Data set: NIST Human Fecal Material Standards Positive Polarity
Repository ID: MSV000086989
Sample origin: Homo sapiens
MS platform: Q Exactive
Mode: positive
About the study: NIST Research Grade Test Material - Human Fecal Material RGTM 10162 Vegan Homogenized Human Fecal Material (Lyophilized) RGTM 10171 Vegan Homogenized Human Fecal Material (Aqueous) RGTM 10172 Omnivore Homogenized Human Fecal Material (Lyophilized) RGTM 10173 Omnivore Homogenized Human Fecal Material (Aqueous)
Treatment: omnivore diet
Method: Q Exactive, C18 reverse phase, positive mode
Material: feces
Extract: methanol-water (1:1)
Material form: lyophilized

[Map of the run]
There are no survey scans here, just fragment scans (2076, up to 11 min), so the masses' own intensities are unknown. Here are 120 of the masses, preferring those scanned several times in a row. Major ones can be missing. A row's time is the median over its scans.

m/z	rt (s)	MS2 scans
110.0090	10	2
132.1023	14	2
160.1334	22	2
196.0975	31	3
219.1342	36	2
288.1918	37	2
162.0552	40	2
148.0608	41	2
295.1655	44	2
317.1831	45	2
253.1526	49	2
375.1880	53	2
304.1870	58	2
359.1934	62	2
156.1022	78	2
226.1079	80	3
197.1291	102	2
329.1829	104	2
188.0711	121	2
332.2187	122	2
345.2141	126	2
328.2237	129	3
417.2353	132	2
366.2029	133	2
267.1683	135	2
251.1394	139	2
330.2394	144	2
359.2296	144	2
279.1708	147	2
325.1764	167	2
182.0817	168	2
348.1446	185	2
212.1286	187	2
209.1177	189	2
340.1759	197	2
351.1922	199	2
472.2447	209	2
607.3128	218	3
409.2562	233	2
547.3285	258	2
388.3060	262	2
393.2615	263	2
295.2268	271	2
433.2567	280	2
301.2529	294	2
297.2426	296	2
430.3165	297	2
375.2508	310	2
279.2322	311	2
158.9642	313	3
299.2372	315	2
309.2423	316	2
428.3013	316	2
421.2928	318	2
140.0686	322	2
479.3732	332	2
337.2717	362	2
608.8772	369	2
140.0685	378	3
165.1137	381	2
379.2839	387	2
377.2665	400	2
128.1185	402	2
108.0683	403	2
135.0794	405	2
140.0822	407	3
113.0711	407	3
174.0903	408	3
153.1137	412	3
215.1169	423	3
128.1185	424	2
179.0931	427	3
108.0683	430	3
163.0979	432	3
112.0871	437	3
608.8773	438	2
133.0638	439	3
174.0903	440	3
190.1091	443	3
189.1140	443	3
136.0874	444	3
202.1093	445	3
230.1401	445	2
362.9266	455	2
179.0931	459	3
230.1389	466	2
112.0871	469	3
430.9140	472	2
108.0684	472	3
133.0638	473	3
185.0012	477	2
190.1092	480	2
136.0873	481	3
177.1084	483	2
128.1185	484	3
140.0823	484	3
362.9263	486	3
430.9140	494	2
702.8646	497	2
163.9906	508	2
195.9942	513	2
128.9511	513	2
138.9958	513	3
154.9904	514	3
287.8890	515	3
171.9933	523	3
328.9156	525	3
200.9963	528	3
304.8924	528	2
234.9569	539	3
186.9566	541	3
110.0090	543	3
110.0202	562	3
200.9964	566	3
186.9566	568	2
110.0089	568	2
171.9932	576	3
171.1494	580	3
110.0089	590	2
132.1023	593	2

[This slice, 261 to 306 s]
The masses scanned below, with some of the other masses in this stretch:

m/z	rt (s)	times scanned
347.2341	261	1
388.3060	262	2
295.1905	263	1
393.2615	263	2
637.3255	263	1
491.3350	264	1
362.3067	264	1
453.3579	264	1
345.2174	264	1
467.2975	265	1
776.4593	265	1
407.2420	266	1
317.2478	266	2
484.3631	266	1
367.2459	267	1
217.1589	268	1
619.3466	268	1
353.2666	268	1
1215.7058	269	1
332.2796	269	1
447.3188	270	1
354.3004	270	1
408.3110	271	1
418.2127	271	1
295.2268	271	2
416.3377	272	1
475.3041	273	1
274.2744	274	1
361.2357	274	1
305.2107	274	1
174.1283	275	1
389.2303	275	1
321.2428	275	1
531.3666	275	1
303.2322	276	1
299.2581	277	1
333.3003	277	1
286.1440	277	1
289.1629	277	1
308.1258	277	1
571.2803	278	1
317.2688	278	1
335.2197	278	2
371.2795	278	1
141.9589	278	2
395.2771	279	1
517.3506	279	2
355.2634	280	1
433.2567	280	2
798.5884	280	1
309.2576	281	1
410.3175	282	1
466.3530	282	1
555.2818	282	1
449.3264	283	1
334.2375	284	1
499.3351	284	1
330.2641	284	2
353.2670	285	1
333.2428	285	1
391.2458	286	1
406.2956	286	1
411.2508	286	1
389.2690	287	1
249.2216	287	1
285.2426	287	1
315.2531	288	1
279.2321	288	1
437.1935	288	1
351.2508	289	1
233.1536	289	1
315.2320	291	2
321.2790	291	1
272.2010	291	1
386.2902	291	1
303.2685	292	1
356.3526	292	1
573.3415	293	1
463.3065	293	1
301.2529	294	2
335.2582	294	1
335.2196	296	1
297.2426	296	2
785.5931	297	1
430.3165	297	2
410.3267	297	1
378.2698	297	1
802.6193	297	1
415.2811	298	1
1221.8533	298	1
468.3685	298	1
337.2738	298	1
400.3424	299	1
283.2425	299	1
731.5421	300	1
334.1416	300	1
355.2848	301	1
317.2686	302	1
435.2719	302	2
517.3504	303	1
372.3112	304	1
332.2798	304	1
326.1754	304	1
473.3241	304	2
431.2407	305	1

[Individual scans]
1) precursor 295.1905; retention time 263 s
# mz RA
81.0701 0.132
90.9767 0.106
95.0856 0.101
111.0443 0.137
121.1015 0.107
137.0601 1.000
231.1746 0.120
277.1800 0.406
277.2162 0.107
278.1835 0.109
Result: Ion formula C17H27O4+; adduct and structure open. Confidence 0.99.
Peaks: 81.0701 C6H9+ | 95.0856 C7H11+ | 111.0443 C6H7O2+ | 121.1015 C9H13+ | 137.0601 C8H9O2+ | 231.1746 C16H23O+ | 277.1800 C17H25O3+

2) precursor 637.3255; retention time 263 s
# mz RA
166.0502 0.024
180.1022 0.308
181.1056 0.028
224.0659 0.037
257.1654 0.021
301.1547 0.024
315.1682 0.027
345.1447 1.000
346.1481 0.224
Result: Best ion formula, uncertain: C34H45N4O8+. Confidence 0.64.
Peaks: 180.1022 C10H14NO2+ | 345.1447 C18H21N2O5+

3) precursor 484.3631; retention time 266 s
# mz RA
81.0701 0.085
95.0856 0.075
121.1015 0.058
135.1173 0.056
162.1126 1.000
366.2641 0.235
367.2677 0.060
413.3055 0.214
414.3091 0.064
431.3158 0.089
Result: Ion formula C27H50NO6+; adduct and structure open. Confidence 1.00. Likely class: Steroids and steroid derivatives.
Peaks: 81.0701 C6H9+ | 95.0856 C7H11+ | 121.1015 C9H13+ | 135.1173 C10H15+ | 162.1126 C7H16NO3+ | 366.2641 C21H36NO4+ | 413.3055 C27H41O3+ | 431.3158 C27H43O4+

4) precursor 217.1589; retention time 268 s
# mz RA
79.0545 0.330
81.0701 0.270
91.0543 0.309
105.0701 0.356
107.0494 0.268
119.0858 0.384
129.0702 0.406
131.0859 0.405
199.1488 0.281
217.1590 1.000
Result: Ion formula C15H21O+; adduct and structure open. Confidence 1.00.
Peaks: 79.0545 C6H7+ | 81.0701 C6H9+ | 91.0543 C7H7+ | 105.0701 C8H9+ | 107.0494 C7H7O+ | 119.0858 C9H11+ | 129.0702 C10H9+ | 131.0859 C10H11+ | 199.1488 C15H19+ | 217.1590 C15H21O+ precursor

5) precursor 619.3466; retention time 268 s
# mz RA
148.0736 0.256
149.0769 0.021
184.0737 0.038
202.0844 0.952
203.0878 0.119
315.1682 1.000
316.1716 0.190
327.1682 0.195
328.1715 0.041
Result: Likely Stercobilinogen, CCC1C(=O)NC(Cc2[nH]c(Cc3[nH]c(CC4NC(=O)C(C)C4CC)c(C)c3CCC(=O)O)c(CCC(=O)O)c2C)C1C (C33H48N4O6, [M+Na]+). Confidence 0.77.
Ranked candidates for C33H48N4O6 [M+Na]+: Stercobilinogen, CCC1C(=O)NC(Cc2[nH]c(Cc3[nH]c(CC4NC(=O)C(C)C4CC)c(C)c3CCC(=O)O)c(CCC(=O)O)c2C)C1C, p=0.77 | not listed, p=0.23
Peaks: 148.0736 C7H11NNaO+ | 202.0844 C10H13NNaO2+

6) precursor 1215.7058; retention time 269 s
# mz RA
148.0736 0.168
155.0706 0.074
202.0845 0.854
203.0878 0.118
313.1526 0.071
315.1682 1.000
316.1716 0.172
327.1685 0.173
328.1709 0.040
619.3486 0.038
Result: Elutes with scan 5, and together they fit one molecule, C33H48N4O6, as [M+Na]+ there and [2M+Na]+ here. That would make the ion C66H96N8NaO12+.
Peaks: 148.0736 C7H11NNaO+ | 155.0706 C8H11O3+

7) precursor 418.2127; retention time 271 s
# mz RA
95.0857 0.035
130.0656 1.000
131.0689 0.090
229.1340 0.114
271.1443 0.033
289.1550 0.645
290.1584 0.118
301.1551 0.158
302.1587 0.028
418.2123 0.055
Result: C25H28N3O3+; most likely C25H27N3O3 as [M+H]+. No structure assigned. Confidence 0.88.
Peaks: 130.0656 C9H8N+ | 229.1340 C14H17N2O+ | 289.1550 C16H21N2O3+ | 301.1551 C17H21N2O3+ | 418.2123 C25H28N3O3+ precursor

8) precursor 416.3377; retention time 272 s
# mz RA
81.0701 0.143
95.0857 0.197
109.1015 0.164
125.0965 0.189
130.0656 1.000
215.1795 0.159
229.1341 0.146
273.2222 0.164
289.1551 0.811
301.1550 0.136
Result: Best ion formula, uncertain: C23H46NO5+. The call may need more than this one scan. Confidence 0.53.
Peaks: 81.0701 C6H9+ | 95.0857 C7H11+ | 109.1015 C8H13+ | 125.0965 C8H13O+ | 130.0656 C9H8N+ | 215.1795 C16H23+

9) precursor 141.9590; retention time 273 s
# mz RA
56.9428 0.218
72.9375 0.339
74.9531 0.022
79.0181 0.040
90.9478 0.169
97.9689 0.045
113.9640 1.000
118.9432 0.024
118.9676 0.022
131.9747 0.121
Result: Reads as inorganic or metal-containing ion. Confidence 0.80.

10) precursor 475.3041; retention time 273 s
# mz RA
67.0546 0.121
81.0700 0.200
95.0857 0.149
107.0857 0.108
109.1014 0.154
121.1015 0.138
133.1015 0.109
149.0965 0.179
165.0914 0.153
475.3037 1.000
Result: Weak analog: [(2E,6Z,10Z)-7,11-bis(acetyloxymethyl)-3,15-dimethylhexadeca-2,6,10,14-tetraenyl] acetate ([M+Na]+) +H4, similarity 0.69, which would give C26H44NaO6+. Tentative formulas, best first: C28H43O6+, score 0.33. By mass alone: 149.0965 C10H13O+, 133.1015 C10H13+, 121.1015 C9H13+, 109.1014 C8H13+, 107.0857 C8H11+, 95.0857 C7H11+, 81.0700 C6H9+, 67.0546 C5H7+.

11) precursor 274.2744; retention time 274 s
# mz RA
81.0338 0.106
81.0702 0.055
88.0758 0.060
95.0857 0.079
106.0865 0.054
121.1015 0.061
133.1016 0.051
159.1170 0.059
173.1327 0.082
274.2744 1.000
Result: Best ion formula, uncertain: C16H36NO2+.

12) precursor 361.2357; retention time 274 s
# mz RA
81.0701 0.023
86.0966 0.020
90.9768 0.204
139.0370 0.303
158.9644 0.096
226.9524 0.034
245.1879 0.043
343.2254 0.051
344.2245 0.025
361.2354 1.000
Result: C20H34NaO4+; most likely C20H34O4 as [M+Na]+. No structure assigned. Confidence 0.95.
Peaks: 81.0701 C6H9+ | 139.0370 C5H8NaO3+ | 245.1879 C15H26NaO+ | 343.2254 C20H32NaO3+ | 361.2354 C20H34NaO4+ precursor

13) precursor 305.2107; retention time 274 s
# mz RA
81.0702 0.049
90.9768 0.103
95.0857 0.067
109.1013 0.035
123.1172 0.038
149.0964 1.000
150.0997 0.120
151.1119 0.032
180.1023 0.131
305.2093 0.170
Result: C19H29O3+; most likely C19H28O3 as [M+H]+. No structure assigned. Confidence 0.97.
Ranked candidates for C19H28O3 [M+H]+: Cc1cc(C)c2c(c1C)OC(C)(CCCC(C)C(=O)O)CC2 (in silico), p=0.15 | not listed, p=0.85
Peaks: 81.0702 C6H9+ | 95.0857 C7H11+ | 149.0964 C10H13O+ | 305.2093 C19H29O3+ precursor

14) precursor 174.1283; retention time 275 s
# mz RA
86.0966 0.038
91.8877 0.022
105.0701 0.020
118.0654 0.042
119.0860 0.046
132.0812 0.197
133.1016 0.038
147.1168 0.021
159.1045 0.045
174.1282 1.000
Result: C12H16N+; most likely C12H15N as [M+H]+. No structure assigned. Confidence 0.89.
Ranked candidates for C12H15N [M+H]+: 2,2,4-Trimethyl-1,2-dihydroquinoline, CC1=CC(C)(C)Nc2ccccc21, p=0.26 | 6,8-dimethyl-4-methylidenenona-2,5,7-trienenitrile, C=C(C=CC#N)C=C(C)C=C(C)C, p=0.03 | not listed, p=0.71
Peaks: 86.0966 C5H12N+ | 105.0701 C8H9+ | 118.0654 C8H8N+ | 119.0860 C9H11+ | 132.0812 C9H10N+ | 133.1016 C10H13+ | 147.1168 C11H15+ | 159.1045 C11H13N+• | 174.1282 C12H16N+ precursor

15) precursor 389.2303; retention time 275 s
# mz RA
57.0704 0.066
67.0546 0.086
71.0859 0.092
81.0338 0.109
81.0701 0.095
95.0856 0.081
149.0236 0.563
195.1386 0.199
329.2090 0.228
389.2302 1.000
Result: C21H34NaO5+; most likely C21H34O5 as [M+Na]+. No structure assigned. Confidence 0.97.
Peaks: 57.0704 C4H9+ | 67.0546 C5H7+ | 71.0859 C5H11+ | 81.0338 C5H5O+ | 81.0701 C6H9+ | 95.0856 C7H11+ | 149.0236 C8H5O3+ | 195.1386 C12H19O2+ | 329.2090 C19H30NaO3+ | 389.2302 C21H34NaO5+ precursor

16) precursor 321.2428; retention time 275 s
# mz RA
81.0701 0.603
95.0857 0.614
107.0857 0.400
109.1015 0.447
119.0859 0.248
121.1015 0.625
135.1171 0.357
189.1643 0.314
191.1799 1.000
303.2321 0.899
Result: C20H33O3+; most likely C20H32O3 as [M+H]+. No structure assigned. Confidence 0.84.
Peaks: 81.0701 C6H9+ | 95.0857 C7H11+ | 107.0857 C8H11+ | 109.1015 C8H13+ | 119.0859 C9H11+ | 121.1015 C9H13+ | 135.1171 C10H15+ | 189.1643 C14H21+ | 191.1799 C14H23+ | 303.2321 C20H31O2+

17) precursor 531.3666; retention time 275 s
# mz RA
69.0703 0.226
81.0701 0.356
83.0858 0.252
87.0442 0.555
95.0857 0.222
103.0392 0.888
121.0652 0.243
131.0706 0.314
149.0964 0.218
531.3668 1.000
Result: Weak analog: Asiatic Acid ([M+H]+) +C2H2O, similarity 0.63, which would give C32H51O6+. By mass alone: 149.0964 C10H13O+, 131.0706 C6H11O3+, 121.0652 C8H9O+, 103.0392 C4H7O3+, 95.0857 C7H11+, 87.0442 C4H7O2+, 83.0858 C6H11+, 81.0701 C6H9+, 69.0703 C5H9+.

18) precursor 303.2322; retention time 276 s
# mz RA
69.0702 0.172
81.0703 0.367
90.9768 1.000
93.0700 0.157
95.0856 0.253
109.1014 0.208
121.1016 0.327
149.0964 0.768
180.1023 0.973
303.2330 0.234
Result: Appears at about the same time as scan 16, and together they fit one molecule, C20H32O3, as [M+H]+ there and [M+H-H2O]+ here. That would make the ion C20H31O2+.
Peaks: 69.0702 C5H9+ | 81.0703 C6H9+ | 93.0700 C7H9+ | 95.0856 C7H11+ | 109.1014 C8H13+ | 121.1016 C9H13+ | 149.0964 C10H13O+ | 303.2330 C20H31O2+ precursor

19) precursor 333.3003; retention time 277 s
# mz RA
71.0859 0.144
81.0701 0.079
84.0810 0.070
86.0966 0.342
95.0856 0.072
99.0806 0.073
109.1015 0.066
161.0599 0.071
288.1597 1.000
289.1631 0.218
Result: By mass alone: 109.1015 C8H13+, 99.0806 C6H11O+, 95.0856 C7H11+, 86.0966 C5H12N+, 84.0810 C5H10N+, 81.0701 C6H9+, 71.0859 C5H11+.

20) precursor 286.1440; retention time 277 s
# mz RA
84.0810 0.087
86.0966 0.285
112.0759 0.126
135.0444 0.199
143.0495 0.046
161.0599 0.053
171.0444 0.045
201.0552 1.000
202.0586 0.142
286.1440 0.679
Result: [M+H]+ of Piperine (C17H19NO3); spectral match. O=C(C=CC=Cc1ccc2c(c1)OCO2)N1CCCCC1. (Alkaloids and derivatives).
Peaks: 84.0810 C5H10N+ tetrahydropyridinium (piperidine type) | 86.0966 C5H12N+ | 112.0759 C6H10NO+ | 135.0444 C8H7O2+ | 143.0495 C10H7O+ | 171.0444 C11H7O2+ | 201.0552 C12H9O3+ | 286.1440 C17H20NO3+ precursor

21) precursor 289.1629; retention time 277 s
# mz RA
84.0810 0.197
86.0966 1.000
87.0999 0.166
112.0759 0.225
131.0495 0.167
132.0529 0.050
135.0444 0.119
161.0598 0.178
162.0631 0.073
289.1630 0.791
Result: Best ion formula, uncertain: C17H22NO3+. The selected precursor is its M+1 isotope peak. Confidence 0.58.

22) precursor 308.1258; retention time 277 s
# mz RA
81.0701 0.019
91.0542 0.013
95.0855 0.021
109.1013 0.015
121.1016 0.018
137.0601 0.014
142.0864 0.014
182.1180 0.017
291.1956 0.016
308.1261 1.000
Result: Elutes with scan 20, and the two masses fit one molecule, C17H19NO3, as [M+H]+ there and [M+Na]+ here. That would make the ion C17H19NNaO3+.
Ranked candidates for C17H19NO3 [M+Na]+: C=CCn1c(CCC(=O)O)ccc1-c1ccc(OC)cc1, p=0.14 | not listed, p=0.86
Peaks: 81.0701 C6H9+ | 91.0542 C7H7+ | 95.0855 C7H11+ | 109.1013 C8H13+ | 121.1016 C9H13+ | 137.0601 C8H9O2+ | 142.0864 C7H12NO2+ | 182.1180 C10H16NO2+ | 308.1261 C17H19NNaO3+ precursor

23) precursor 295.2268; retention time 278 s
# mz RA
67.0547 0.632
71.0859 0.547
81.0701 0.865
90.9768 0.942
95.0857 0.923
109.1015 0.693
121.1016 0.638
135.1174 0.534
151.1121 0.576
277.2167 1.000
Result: C18H31O3+; most likely C18H30O3 as [M+H]+. No structure assigned. Confidence 0.83.
Peaks: 67.0547 C5H7+ | 71.0859 C5H11+ | 81.0701 C6H9+ | 95.0857 C7H11+ | 109.1015 C8H13+ | 121.1016 C9H13+ | 135.1174 C10H15+ | 151.1121 C10H15O+ | 277.2167 C18H29O2+

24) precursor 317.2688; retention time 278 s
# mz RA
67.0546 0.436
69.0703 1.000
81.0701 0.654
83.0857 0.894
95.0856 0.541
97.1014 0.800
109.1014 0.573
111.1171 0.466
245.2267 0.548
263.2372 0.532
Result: Likely 9,10-Dihydroxystearic acid, CCCCCCCCC(O)C(O)CCCCCCCC(=O)O or a close isomer (C18H36O4, [M+H]+). Confidence 0.83. Likely class: Fatty Acyls.
Peaks: 67.0546 C5H7+ | 69.0703 C5H9+ | 81.0701 C6H9+ | 83.0857 C6H11+ | 95.0856 C7H11+ | 97.1014 C7H13+ | 109.1014 C8H13+ | 111.1171 C8H15+ | 245.2267 C18H29+ | 263.2372 C18H31O+

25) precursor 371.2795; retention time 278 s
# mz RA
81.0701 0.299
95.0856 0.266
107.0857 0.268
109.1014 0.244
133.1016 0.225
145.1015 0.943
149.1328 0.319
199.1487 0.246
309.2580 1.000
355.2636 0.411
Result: Best ion formula, uncertain: C21H39O5+. The call may need more than this one scan. Confidence 0.53.
Peaks: 81.0701 C6H9+ | 95.0856 C7H11+ | 107.0857 C8H11+ | 109.1014 C8H13+ | 133.1016 C10H13+ | 145.1015 C11H13+ | 149.1328 C11H17+ | 199.1487 C15H19+

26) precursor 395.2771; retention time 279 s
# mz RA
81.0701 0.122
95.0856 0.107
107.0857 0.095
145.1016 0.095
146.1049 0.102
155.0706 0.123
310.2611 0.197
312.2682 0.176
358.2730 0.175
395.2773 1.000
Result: Best ion formula, uncertain: C21H40NaO5+. Another ion of the same compound would help confirm this. Confidence 0.59.
Peaks: 81.0701 C6H9+ | 95.0856 C7H11+ | 107.0857 C8H11+ | 145.1016 C11H13+ | 155.0706 C8H11O3+ | 395.2773 C21H40NaO5+ precursor

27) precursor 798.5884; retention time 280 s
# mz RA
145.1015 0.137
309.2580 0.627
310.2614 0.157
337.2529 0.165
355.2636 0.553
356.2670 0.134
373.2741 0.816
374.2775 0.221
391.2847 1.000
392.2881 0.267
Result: [2M+NH4]+ of C24H38O4; best candidate, uncertain: 12-Ketolithocholic acid, CC(CCC(=O)O)C1CCC2C3CCC4CC(O)CCC4(C)C3CC(=O)C12C. Confidence 0.55. Likely class: Steroids and steroid derivatives. Another ion of the same compound would help confirm this.
Peaks: 145.1015 C11H13+ | 309.2580 C23H33+ | 337.2529 C24H33O+ | 355.2636 C24H35O2+ | 373.2741 C24H37O3+ | 391.2847 C24H39O4+

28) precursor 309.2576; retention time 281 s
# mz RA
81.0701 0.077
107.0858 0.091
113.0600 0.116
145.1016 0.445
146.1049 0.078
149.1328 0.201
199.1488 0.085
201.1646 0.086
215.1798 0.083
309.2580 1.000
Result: Ion formula C23H33+; adduct and structure open. Possibly formed in the source. Confidence 0.91.
Peaks: 81.0701 C6H9+ | 107.0858 C8H11+ | 145.1016 C11H13+ | 149.1328 C11H17+ | 199.1488 C15H19+ | 201.1646 C15H21+ | 215.1798 C16H23+ | 309.2580 C23H33+ precursor

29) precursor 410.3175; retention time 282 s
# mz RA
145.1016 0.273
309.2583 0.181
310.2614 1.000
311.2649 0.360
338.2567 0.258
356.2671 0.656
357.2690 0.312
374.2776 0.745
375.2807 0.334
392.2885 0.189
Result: By mass alone: 145.1016 C11H13+.

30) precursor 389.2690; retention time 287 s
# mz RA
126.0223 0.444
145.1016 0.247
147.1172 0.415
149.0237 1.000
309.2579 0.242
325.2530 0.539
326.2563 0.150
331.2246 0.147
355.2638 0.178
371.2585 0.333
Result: C24H37O4+; most likely C24H36O4 as [M+H]+. No structure assigned. Confidence 0.83. Likely class: Steroids and steroid derivatives.
Ranked candidates for C24H36O4 [M+H]+: 3,12-Diketocholanic acid, CC(CCC(=O)O)C1CCC2C3CCC4CC(=O)CCC4(C)C3CC(=O)C12C, p=0.46 | 7,12-Dioxo-5beta-cholan-24-oic acid, CC(CCC(=O)O)C1CCC2C3C(=O)CC4CCCCC4(C)C3CC(=O)C12C, p=0.04 | not listed, p=0.50
Peaks: 145.1016 C11H13+ | 147.1172 C11H15+ | 149.0237 C8H5O3+ | 309.2579 C23H33+ | 325.2530 C23H33O+ | 371.2585 C24H35O3+

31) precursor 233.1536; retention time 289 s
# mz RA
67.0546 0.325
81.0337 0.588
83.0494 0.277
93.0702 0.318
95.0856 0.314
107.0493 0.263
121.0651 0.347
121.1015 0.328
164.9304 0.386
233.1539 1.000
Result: Ion formula C15H21O2+; adduct and structure open. Confidence 1.00.
Peaks: 67.0546 C5H7+ | 81.0337 C5H5O+ | 83.0494 C5H7O+ | 93.0702 C7H9+ | 95.0856 C7H11+ | 107.0493 C7H7O+ | 121.0651 C8H9O+ | 121.1015 C9H13+ | 233.1539 C15H21O2+ precursor

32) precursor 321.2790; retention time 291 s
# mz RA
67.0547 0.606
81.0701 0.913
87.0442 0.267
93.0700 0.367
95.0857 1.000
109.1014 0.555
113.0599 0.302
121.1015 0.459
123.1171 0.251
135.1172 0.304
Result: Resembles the [M+H-H2O]+ spectrum of FA 18:2;O (m/z 279.2319); the precursor differs by +C3H6. That gives C21H37O2+. Most simply C3H6 more (longer chain), position undetermined. The link is tentative.
Peaks: 67.0547 C5H7+ | 81.0701 C6H9+ | 93.0700 C7H9+ | 95.0857 C7H11+ | 109.1014 C8H13+ | 121.1015 C9H13+ | 123.1171 C9H15+ | 135.1172 C10H15+

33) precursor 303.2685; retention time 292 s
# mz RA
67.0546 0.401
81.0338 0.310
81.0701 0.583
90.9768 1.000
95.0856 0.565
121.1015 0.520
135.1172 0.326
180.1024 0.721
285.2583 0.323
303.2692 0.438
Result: Ion formula C21H35O+; adduct and structure open. Confidence 0.99.
Peaks: 67.0546 C5H7+ | 81.0338 C5H5O+ | 81.0701 C6H9+ | 95.0856 C7H11+ | 121.1015 C9H13+ | 135.1172 C10H15+ | 285.2583 C21H33+ | 303.2692 C21H35O+ precursor

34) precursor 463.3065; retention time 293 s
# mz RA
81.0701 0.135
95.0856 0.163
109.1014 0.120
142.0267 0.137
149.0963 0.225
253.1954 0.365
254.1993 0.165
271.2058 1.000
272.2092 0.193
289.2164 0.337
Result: C27H43O6+; most likely C27H42O6 as [M+H]+. No structure assigned. Confidence 0.92.
Peaks: 81.0701 C6H9+ | 95.0856 C7H11+ | 109.1014 C8H13+ | 142.0267 C6H6O4+• | 149.0963 C10H13O+ | 253.1954 C19H25+ | 271.2058 C19H27O+ | 289.2164 C19H29O2+

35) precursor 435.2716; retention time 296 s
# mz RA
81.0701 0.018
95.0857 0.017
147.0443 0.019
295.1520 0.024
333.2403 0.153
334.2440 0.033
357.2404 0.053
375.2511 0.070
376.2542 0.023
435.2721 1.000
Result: C23H40NaO6+; most likely C23H40O6 as [M+Na]+. No structure assigned. Confidence 0.96.
Peaks: 81.0701 C6H9+ | 95.0857 C7H11+ | 147.0443 C9H7O2+ | 295.1520 C14H24NaO5+ | 333.2403 C19H34NaO3+ | 357.2404 C21H34NaO3+ | 375.2511 C21H36NaO4+ | 435.2721 C23H40NaO6+ precursor

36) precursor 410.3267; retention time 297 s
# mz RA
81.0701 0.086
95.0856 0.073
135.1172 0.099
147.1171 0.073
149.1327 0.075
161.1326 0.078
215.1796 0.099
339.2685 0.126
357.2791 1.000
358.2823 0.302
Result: [M+NH4]+ of Deoxycholic acid (C24H40O4); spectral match. C12(C)CCC(O)CC1CCC1C2CC(O)C2(C)C(C(C)CCC(=O)O)CCC12 Alternative with the same formula: ChenoDeoxyCholic acid (CC(CCC(=O)O)C1CCC2C3C(O)CC4CC(O)CCC4(C)C3CCC12C). Compound class: Lipids and lipid-like molecules > Steroids and steroid derivatives.
Peaks: 81.0701 C6H9+ | 95.0856 C7H11+ | 135.1172 C10H15+ | 147.1171 C11H15+ | 149.1327 C11H17+ | 161.1326 C12H17+ | 215.1796 C16H23+ | 339.2685 C24H35O+ | 357.2791 C24H37O2+

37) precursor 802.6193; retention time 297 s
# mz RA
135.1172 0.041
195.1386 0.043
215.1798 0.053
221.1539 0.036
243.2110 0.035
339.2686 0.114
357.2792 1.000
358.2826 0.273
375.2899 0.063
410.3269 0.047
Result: Appears at about the same time as scan 36, and the two masses fit one molecule, C24H40O4, as [M+NH4]+ there and [2M+NH4]+ here. The ion is then C48H84NO8+.
Peaks: 135.1172 C10H15+ | 195.1386 C12H19O2+ | 215.1798 C16H23+ | 339.2686 C24H35O+ | 357.2792 C24H37O2+ | 375.2899 C24H39O3+ | 410.3269 C24H44NO4+

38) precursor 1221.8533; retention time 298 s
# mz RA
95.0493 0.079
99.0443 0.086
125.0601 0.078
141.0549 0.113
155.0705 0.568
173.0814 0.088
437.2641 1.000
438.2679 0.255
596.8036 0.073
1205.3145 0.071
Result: By mass alone: 173.0814 C8H13O4+, 155.0705 C8H11O3+, 141.0549 C7H9O3+, 125.0601 C7H9O2+, 99.0443 C5H7O2+, 95.0493 C6H7O+.

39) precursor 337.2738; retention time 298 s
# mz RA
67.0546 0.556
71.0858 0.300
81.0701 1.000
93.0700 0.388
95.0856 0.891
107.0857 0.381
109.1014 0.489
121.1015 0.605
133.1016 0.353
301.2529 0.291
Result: Ion formula C21H37O3+; adduct and structure open. Confidence 0.99.
Peaks: 67.0546 C5H7+ | 71.0858 C5H11+ | 81.0701 C6H9+ | 93.0700 C7H9+ | 95.0856 C7H11+ | 107.0857 C8H11+ | 109.1014 C8H13+ | 121.1015 C9H13+ | 133.1016 C10H13+ | 301.2529 C21H33O+

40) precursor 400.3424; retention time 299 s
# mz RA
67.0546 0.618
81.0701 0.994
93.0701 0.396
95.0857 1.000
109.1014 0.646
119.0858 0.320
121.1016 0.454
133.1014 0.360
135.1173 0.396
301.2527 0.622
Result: Ion formula C23H46NO4+; adduct and structure open. Confidence 0.98.
Peaks: 67.0546 C5H7+ | 81.0701 C6H9+ | 93.0701 C7H9+ | 95.0857 C7H11+ | 109.1014 C8H13+ | 119.0858 C9H11+ | 121.1016 C9H13+ | 133.1014 C10H13+ | 135.1173 C10H15+ | 301.2527 C21H33O+

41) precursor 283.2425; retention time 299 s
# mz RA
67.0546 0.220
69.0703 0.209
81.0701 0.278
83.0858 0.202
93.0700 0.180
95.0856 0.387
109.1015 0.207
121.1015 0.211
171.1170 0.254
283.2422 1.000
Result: Best ion formula, uncertain: C21H31+. Confidence 0.87.
Peaks: 67.0546 C5H7+ | 69.0703 C5H9+ | 81.0701 C6H9+ | 83.0858 C6H11+ | 93.0700 C7H9+ | 95.0856 C7H11+ | 109.1015 C8H13+ | 121.1015 C9H13+ | 171.1170 C13H15+ | 283.2422 C21H31+ precursor

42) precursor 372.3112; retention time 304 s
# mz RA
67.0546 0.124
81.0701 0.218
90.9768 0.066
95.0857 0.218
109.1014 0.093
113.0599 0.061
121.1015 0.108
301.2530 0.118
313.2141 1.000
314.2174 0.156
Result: C21H42NO4+; most likely C21H38O4 as [M+NH4]+. No structure assigned. Much of the strong signal is not assigned to this ion.

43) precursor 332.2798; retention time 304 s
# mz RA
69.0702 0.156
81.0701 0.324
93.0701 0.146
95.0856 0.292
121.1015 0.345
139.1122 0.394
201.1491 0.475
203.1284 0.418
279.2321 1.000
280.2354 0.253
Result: C18H38NO4+; most likely C18H34O4 as [M+NH4]+. No structure assigned. Confidence 0.94.
Ranked candidates for C18H34O4 [M+NH4]+: CCCCCCC(O)CC(=O)CCCCCCCCC(=O)O (in silico), p=0.05 | 8-hydroxy-8-(3-octyloxiran-2-yl)octanoic acid, CCCCCCCCC1OC1C(O)CCCCCCC(=O)O, p=0.03 | not listed, p=0.92
Peaks: 69.0702 C5H9+ | 81.0701 C6H9+ | 93.0701 C7H9+ | 95.0856 C7H11+ | 121.1015 C9H13+ | 139.1122 C9H15O+ | 201.1491 C11H21O3+ | 203.1284 C10H19O4+ | 279.2321 C18H31O2+

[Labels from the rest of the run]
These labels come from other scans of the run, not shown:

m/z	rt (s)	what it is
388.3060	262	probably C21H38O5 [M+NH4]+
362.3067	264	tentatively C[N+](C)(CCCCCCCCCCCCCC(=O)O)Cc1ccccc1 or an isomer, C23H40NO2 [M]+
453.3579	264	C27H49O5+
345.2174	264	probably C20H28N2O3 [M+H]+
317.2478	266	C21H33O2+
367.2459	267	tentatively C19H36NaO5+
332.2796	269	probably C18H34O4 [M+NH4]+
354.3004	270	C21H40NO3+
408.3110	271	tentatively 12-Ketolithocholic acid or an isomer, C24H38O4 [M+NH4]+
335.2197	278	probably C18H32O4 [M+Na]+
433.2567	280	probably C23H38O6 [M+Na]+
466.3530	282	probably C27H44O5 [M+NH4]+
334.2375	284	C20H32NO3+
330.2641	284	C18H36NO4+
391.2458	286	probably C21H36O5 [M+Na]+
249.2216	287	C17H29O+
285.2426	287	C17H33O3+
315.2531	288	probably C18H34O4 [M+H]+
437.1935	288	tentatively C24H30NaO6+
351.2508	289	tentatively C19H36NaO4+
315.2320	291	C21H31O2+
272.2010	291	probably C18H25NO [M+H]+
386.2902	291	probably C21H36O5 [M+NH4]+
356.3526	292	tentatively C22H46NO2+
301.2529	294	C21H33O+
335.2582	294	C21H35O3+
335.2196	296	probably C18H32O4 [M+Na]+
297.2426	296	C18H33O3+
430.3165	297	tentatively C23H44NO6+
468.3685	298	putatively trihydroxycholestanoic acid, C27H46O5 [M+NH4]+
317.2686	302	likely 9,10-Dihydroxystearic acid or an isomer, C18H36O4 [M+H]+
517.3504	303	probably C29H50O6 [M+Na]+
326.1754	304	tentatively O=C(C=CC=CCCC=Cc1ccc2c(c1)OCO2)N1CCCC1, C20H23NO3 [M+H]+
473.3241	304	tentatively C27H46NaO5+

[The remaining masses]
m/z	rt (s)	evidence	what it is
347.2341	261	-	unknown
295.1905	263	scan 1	C17H27O4+
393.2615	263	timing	probably [M+Na]+ of the molecule that gives 388.3060 (C21H38O5)
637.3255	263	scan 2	tentatively C34H45N4O8+
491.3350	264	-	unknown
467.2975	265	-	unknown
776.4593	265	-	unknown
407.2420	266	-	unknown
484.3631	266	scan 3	C27H50NO6+
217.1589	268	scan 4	C15H21O+
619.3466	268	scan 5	likely Stercobilinogen, C33H48N4O6 [M+Na]+
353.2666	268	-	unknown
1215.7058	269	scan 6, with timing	probably [2M+Na]+ of the molecule that gives 619.3466 (likely Stercobilinogen)
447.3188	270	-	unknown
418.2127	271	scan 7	probably C25H27N3O3 [M+H]+
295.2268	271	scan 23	probably C18H30O3 [M+H]+
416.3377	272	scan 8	tentatively C23H46NO5+
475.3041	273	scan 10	unknown
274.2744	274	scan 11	tentatively C16H36NO2+
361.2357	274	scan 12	probably C20H34O4 [M+Na]+
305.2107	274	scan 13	probably C19H28O3 [M+H]+
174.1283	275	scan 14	probably C12H15N [M+H]+
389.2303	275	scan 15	probably C21H34O5 [M+Na]+
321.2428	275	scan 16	probably C20H32O3 [M+H]+
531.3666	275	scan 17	unknown
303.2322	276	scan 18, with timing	probably [M+H-H2O]+ of the molecule that gives 321.2428 (C20H32O3)
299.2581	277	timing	probably [M+H-H2O]+ of the molecule that gives 317.2688 (likely 9,10-Dihydroxystearic acid or an isomer)
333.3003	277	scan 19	unknown
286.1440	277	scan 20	putatively Piperine, C17H19NO3 [M+H]+
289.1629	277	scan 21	perhaps an isotope peak of C17H22NO3+
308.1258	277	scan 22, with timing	probably [M+Na]+ of the molecule that gives 286.1440 (putatively Piperine)
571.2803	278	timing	probably [2M+H]+ of the molecule that gives 286.1440 (putatively Piperine)
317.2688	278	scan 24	likely 9,10-Dihydroxystearic acid or an isomer, C18H36O4 [M+H]+
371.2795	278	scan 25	tentatively C21H39O5+
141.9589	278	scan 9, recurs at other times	probably an inorganic or metal-containing ion (perhaps background, or a peak's tail)
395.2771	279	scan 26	tentatively C21H40NaO5+
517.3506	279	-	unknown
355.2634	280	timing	probably [M+H-2H2O]+ of the molecule that gives 798.5884 (tentatively 12-Ketolithocholic acid)
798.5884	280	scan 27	tentatively 12-Ketolithocholic acid, C24H38O4 [2M+NH4]+
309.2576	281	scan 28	probably C23H33+
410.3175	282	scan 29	unknown
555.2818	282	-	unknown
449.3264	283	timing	probably [M+H]+ of the molecule that gives 466.3530 (C27H44O5)
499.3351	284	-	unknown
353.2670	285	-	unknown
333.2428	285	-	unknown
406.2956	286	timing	probably [M+NH4]+ of the molecule that gives 389.2690 (C24H36O4)
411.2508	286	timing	probably [M+Na]+ of the molecule that gives 389.2690 (C24H36O4)
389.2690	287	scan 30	probably C24H36O4 [M+H]+
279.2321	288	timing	probably [M+H-2H2O]+ of the molecule that gives 315.2531 (C18H34O4)
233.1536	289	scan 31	C15H21O2+
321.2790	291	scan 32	C21H37O2+
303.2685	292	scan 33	C21H35O+
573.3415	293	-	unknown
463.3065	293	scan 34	probably C27H42O6 [M+H]+
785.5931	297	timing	probably [2M+H]+ of the molecule that gives 410.3267 (putatively Deoxycholic acid or an isomer)
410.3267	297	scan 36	putatively Deoxycholic acid or an isomer, C24H40O4 [M+NH4]+
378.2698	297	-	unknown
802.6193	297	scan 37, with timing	probably [2M+NH4]+ of the molecule that gives 410.3267 (putatively Deoxycholic acid or an isomer)
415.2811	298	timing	probably [M+Na]+ of the molecule that gives 410.3267 (putatively Deoxycholic acid or an isomer)
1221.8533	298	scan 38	unknown
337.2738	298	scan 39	C21H37O3+
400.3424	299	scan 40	C23H46NO4+
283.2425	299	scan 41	tentatively C21H31+
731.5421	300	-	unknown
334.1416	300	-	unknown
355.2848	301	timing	probably [M+H]+ of the molecule that gives 372.3112 (C21H38O4)
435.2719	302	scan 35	probably C23H40O6 [M+Na]+
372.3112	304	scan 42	probably C21H38O4 [M+NH4]+ (the spectrum may be mixed)
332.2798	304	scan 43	probably C18H34O4 [M+NH4]+
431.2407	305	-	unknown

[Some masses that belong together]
- At 262 s, 2 masses probably come from one molecule, C21H38O5: 388.3060 [M+NH4]+ and 393.2615 [M+Na]+.
- At 268 s, 2 masses probably come from one molecule, likely Stercobilinogen (C33H48N4O6): 619.3466 [M+Na]+ and 1215.7058 [2M+Na]+.
- At 275 s, 2 masses probably come from one molecule, C20H32O3: 321.2428 [M+H]+ and 303.2322 [M+H-H2O]+.
- At 277 s, 3 masses probably come from one molecule, putatively Piperine (C17H19NO3): 286.1440 [M+H]+, 308.1258 [M+Na]+ and 571.2803 [2M+H]+.
- At 278 s, 2 masses probably come from one molecule, likely 9,10-Dihydroxystearic acid or an isomer (C18H36O4): 317.2688 [M+H]+ and 299.2581 [M+H-H2O]+.
- At 280 s, 2 masses probably come from one molecule, tentatively 12-Ketolithocholic acid (C24H38O4): 798.5884 [2M+NH4]+ and 355.2634 [M+H-2H2O]+.
- At 282 s, 2 masses probably come from one molecule, C27H44O5: 466.3530 [M+NH4]+ and 449.3264 [M+H]+.
- At 287 s, 3 masses probably come from one molecule, C24H36O4: 389.2690 [M+H]+, 411.2508 [M+Na]+ and 406.2956 [M+NH4]+.
- At 288 s, 2 masses probably come from one molecule, C18H34O4: 315.2531 [M+H]+ and 279.2321 [M+H-2H2O]+.
- At 297 s, 4 masses probably come from one molecule, putatively Deoxycholic acid or an isomer (C24H40O4): 410.3267 [M+NH4]+, 415.2811 [M+Na]+, 785.5931 [2M+H]+ and 802.6193 [2M+NH4]+.
- At 304 s, 2 masses probably come from one molecule, C21H38O4: 372.3112 [M+NH4]+ and 355.2848 [M+H]+.